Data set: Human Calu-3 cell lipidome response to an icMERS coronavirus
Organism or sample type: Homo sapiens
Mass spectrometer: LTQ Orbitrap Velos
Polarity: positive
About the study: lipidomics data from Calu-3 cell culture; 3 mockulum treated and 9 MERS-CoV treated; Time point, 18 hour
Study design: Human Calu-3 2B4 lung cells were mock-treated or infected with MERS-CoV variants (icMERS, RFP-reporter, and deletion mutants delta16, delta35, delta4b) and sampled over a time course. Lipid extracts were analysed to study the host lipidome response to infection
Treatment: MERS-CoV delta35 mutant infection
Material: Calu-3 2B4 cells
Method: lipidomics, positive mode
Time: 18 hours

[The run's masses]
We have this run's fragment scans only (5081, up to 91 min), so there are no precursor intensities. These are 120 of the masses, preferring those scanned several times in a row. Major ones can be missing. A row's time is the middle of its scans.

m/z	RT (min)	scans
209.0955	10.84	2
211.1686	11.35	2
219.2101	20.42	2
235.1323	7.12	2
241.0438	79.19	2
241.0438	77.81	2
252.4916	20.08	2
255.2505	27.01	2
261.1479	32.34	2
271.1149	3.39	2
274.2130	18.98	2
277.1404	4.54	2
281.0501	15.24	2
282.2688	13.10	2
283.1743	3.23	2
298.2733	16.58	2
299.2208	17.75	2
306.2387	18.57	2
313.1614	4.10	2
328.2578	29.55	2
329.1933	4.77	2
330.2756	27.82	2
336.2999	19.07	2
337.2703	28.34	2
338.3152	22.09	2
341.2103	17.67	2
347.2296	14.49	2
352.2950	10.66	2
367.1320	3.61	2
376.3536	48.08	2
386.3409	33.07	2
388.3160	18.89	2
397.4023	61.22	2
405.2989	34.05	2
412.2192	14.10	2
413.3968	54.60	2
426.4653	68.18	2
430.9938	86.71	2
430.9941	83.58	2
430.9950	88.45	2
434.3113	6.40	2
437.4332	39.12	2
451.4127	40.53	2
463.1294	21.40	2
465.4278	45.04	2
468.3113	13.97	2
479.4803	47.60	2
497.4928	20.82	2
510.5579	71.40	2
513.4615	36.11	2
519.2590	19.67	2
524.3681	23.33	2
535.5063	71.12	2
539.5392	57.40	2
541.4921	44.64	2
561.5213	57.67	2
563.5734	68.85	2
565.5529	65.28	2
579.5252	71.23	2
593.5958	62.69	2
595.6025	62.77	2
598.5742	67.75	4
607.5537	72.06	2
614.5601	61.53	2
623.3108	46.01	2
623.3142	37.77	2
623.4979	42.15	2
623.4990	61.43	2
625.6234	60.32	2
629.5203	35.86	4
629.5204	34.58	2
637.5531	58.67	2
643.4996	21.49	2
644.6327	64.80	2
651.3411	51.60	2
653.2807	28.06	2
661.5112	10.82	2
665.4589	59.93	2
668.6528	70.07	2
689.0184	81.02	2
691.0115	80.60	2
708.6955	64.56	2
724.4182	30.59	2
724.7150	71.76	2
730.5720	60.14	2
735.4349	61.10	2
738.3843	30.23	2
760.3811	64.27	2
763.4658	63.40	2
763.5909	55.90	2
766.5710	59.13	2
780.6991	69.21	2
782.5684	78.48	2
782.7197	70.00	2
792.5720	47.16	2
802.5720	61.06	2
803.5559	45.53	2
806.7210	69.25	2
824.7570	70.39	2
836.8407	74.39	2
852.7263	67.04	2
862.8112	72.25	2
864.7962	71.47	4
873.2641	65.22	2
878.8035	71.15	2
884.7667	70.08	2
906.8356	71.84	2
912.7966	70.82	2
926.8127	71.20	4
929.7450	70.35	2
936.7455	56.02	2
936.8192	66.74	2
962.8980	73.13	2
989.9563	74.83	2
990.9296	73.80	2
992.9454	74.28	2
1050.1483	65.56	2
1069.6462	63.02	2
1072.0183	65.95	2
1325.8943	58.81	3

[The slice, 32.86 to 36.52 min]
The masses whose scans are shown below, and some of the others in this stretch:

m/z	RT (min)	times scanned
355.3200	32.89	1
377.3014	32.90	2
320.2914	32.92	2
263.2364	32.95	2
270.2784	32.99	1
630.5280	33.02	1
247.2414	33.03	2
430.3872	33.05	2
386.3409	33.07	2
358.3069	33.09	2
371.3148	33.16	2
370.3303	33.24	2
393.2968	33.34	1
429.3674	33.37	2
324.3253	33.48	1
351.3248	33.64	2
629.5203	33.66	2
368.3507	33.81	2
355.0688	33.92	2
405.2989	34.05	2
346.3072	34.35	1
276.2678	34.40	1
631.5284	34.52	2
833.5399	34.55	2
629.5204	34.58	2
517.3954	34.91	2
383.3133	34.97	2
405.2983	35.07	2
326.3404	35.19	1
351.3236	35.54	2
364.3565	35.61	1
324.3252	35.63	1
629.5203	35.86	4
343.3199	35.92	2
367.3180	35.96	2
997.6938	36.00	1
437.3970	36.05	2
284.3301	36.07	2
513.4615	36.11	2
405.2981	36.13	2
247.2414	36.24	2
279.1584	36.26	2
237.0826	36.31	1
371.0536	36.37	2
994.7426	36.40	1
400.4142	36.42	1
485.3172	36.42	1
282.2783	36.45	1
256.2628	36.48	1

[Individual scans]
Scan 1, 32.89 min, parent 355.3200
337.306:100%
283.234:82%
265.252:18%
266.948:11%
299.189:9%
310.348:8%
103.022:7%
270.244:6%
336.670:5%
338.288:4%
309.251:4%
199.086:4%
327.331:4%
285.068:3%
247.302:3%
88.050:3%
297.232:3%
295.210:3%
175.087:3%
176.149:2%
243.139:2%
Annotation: The ion is C22H43O3+. A better scan would help confirm this.

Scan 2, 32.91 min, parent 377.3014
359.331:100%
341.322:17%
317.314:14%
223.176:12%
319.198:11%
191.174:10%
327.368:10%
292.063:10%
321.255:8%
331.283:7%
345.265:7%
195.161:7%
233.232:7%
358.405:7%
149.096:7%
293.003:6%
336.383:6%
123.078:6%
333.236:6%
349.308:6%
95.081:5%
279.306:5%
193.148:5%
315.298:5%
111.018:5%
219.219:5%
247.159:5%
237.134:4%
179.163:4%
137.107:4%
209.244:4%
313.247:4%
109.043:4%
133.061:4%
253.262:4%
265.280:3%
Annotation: The ion is C22H42NaO3+. Another ion of the same compound would help confirm this. Some main peaks are unassigned, so the spectrum may be mixed.

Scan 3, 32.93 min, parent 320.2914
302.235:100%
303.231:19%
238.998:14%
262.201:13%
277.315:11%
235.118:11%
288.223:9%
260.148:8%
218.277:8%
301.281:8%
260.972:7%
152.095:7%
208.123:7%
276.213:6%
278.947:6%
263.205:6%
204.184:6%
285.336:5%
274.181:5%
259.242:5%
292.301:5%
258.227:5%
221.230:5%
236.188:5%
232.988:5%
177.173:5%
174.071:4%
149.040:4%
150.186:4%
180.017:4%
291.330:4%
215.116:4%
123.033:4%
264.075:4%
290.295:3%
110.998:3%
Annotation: The ion is C19H39NNaO+. Another ion of the same compound would help confirm this. Some main peaks are unassigned, so the spectrum may be mixed.

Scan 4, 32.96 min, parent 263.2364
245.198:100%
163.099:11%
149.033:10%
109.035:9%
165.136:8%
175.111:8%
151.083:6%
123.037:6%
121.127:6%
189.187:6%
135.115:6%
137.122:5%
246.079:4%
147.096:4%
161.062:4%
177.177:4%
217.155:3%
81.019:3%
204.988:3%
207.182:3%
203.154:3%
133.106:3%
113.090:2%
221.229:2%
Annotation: The ion is C18H31O+. A better scan would help confirm this. Some main peaks are unassigned, so the spectrum may be mixed.

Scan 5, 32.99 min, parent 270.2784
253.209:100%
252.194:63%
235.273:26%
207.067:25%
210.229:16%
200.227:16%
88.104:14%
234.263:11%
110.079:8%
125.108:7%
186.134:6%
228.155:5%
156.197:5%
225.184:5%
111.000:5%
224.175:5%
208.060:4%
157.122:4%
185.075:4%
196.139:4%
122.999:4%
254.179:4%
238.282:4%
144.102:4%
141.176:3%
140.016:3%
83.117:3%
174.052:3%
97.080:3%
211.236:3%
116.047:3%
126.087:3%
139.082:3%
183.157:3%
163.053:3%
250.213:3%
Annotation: Tentative composition C17H36NO+. A better scan would help confirm this. Some main peaks are unassigned, so the spectrum may be mixed.

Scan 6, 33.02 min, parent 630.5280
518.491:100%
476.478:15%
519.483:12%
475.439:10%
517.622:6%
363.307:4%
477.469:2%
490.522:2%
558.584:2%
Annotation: Likely inorganic or metal-containing ion. A better scan would help confirm this. (p = 0.78)

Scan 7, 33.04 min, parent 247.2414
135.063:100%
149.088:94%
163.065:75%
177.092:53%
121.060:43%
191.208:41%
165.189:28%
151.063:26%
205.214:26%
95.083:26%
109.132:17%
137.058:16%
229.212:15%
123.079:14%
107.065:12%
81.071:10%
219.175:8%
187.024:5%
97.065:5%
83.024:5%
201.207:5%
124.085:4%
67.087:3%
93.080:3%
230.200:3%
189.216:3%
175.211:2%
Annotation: The ion is C18H31+. A better scan would help confirm this. Some main peaks are unassigned, so the spectrum may be mixed.

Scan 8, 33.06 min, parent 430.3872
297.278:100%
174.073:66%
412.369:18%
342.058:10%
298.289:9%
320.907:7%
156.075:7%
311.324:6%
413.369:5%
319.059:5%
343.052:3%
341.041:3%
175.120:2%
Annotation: The ion is C25H52NO4+. (p = 0.98). Likely class: Fatty Acyls. A better scan would help confirm this.
Fragment ions:
297.278 C19H37O2+

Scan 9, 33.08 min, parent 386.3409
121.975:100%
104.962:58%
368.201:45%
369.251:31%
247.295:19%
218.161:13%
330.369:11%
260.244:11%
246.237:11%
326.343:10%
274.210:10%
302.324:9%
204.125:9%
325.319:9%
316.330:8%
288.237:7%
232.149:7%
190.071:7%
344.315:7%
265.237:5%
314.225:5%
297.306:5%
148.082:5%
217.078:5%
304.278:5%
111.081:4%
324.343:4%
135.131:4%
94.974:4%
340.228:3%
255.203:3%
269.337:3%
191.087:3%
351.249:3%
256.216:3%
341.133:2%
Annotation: The ion is C26H44NO+. A better scan would help confirm this. Some main peaks are unassigned, so the spectrum may be mixed.

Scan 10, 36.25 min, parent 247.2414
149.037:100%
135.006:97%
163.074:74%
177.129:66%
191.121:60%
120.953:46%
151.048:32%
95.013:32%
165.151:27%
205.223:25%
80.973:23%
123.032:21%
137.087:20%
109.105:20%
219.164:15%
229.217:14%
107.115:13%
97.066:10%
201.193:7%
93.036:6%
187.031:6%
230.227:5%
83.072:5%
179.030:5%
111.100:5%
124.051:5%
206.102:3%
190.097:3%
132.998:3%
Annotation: The ion is C18H31+. A better scan would help confirm this. Some main peaks are unassigned, so the spectrum may be mixed.

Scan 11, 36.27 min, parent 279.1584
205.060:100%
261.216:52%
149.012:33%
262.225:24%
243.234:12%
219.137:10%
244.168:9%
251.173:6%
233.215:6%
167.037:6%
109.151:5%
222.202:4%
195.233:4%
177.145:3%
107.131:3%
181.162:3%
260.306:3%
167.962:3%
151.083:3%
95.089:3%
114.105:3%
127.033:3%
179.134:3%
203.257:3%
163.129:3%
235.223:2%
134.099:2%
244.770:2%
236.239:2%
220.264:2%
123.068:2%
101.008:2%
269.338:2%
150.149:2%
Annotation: The ion is C16H23O4+. A better scan would help confirm this. Some main peaks are unassigned, so the spectrum may be mixed.

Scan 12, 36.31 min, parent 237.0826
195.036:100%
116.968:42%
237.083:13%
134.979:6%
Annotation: Likely inorganic or metal-containing ion. (p = 0.93)

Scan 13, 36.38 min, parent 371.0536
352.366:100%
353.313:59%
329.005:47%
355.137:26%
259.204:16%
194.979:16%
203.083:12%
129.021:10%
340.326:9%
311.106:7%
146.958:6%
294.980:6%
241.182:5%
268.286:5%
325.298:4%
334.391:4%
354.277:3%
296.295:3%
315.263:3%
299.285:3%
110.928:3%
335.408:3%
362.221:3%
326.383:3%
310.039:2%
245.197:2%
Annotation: Likely metal adduct ion. A better scan would help confirm this. (p = 0.75)

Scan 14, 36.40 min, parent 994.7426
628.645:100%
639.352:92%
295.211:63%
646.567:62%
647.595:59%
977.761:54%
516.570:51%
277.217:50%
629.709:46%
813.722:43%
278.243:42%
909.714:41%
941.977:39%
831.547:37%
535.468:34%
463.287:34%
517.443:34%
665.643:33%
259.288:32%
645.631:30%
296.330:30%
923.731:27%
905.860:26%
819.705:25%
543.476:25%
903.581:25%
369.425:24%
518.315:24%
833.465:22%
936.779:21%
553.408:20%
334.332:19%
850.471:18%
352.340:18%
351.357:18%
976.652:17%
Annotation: Tentative composition C57H102NO12+. The selected precursor is its M+2 isotope peak.

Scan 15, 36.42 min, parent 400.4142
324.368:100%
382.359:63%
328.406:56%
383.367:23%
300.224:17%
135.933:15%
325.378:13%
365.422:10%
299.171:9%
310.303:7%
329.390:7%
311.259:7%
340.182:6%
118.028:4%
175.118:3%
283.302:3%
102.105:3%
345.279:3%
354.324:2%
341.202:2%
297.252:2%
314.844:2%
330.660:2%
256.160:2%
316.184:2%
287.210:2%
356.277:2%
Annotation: Tentative composition C25H54NO2+. A better scan would help confirm this.

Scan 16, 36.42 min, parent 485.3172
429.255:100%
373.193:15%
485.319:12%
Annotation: Tentative composition C30H46O3P+. (p = 0.60). Likely class: Benzene and substituted derivatives.
Fragment ions:
485.319 C30H46O3P+ precursor
429.255 C26H38O3P+ loss of C4H8
373.193 C22H30O3P+

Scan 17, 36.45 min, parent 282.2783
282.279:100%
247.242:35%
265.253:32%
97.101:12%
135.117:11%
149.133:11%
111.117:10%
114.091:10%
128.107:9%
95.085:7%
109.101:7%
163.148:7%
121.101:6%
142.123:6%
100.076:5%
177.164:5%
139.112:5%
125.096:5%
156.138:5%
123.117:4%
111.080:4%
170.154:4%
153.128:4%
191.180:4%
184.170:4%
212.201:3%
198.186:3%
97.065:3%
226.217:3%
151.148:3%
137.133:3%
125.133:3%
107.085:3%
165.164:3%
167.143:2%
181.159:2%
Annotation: A weak lead: FA 18:1 amide, C18H35NO, [M+H]+. (p = 0.61).
Fragment ions:
282.279 C18H36NO+ precursor
265.253 C18H33O+ loss of NH3
247.242 C18H31+ loss of H2O + NH3
226.217 C14H28NO+ loss of C4H8
212.201 C13H26NO+ loss of C5H10
198.186 C12H24NO+ loss of C6H12
184.170 C11H22NO+ loss of C7H14
181.159 C12H21O+
170.154 C10H20NO+
167.143 C11H19O+
165.164 C12H21+
156.138 C9H18NO+
153.128 C10H17O+
151.148 C11H19+
149.133 C11H17+
142.123 C8H16NO+
139.112 C9H15O+
137.133 C10H17+
135.117 C10H15+
128.107 C7H14NO+
125.133 C9H17+
125.096 C8H13O+
123.117 C9H15+
121.101 C9H13+
114.091 C6H12NO+
111.117 C8H15+
111.080 C7H11O+
109.101 C8H13+
107.085 C8H11+
100.076 C5H10NO+
97.101 C7H13+
97.065 C6H9O+
95.085 C7H11+

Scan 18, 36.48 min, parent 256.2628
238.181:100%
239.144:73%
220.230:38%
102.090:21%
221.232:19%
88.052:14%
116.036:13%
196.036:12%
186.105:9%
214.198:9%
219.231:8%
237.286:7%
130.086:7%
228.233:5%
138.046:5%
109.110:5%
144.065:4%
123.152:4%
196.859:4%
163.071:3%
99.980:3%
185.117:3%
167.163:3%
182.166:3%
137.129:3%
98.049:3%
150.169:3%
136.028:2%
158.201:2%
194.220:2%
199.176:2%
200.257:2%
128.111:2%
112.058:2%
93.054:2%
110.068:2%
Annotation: Tentative composition C16H34NO+. A better scan would help confirm this. Some main peaks are unassigned, so the spectrum may be mixed.

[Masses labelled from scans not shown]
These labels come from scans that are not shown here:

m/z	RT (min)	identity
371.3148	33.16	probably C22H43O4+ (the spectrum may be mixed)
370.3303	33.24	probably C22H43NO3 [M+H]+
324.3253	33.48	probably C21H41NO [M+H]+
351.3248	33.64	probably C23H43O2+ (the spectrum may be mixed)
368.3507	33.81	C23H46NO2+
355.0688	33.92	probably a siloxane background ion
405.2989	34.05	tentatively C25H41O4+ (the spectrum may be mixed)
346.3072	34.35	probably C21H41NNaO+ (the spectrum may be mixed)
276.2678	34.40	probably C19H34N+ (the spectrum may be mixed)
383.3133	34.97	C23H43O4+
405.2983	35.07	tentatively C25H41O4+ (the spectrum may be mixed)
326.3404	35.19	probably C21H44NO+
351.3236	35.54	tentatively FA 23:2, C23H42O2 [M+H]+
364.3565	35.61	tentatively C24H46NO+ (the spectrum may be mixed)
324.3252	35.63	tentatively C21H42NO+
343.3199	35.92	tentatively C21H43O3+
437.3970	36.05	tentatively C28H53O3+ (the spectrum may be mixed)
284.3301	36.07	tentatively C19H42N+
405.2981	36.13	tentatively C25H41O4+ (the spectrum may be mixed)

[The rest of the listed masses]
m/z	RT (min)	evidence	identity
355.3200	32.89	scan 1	probably C22H43O3+
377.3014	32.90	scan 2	probably C22H42NaO3+ (the spectrum may be mixed)
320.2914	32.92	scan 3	probably C19H39NNaO+ (the spectrum may be mixed)
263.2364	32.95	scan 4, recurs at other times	probably C18H31O+ (the spectrum may be mixed) (perhaps background, or a peak's tail)
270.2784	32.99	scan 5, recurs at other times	tentatively C17H36NO+ (the spectrum may be mixed) (perhaps background, or a peak's tail)
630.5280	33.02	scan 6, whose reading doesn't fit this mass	unknown
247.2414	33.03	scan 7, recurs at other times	probably C18H31+ (the spectrum may be mixed) (perhaps background, or a peak's tail)
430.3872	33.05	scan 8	probably C25H52NO4+
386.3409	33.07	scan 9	probably C26H44NO+ (the spectrum may be mixed)
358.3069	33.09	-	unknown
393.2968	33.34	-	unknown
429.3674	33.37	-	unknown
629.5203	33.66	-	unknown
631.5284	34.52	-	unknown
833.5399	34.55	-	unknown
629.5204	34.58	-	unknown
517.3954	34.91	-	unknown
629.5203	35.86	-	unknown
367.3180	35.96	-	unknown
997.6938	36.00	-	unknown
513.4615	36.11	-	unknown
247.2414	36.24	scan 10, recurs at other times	probably C18H31+ (the spectrum may be mixed) (perhaps background, or a peak's tail)
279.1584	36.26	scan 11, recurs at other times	probably C16H23O4+ (the spectrum may be mixed) (perhaps background, or a peak's tail)
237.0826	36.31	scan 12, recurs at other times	probably an inorganic or metal-containing ion (perhaps background, or a peak's tail)
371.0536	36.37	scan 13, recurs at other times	probably a metal adduct ion (perhaps background, or a peak's tail)
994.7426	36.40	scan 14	perhaps an isotope peak of C57H102NO12+
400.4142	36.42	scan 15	tentatively C25H54NO2+
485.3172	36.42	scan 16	tentatively C30H46O3P+
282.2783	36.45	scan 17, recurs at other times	tentatively FA 18:1 amide, C18H35NO [M+H]+, usually a lab contaminant (perhaps background, or a peak's tail)
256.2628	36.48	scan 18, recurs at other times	tentatively C16H34NO+ (the spectrum may be mixed) (perhaps background, or a peak's tail)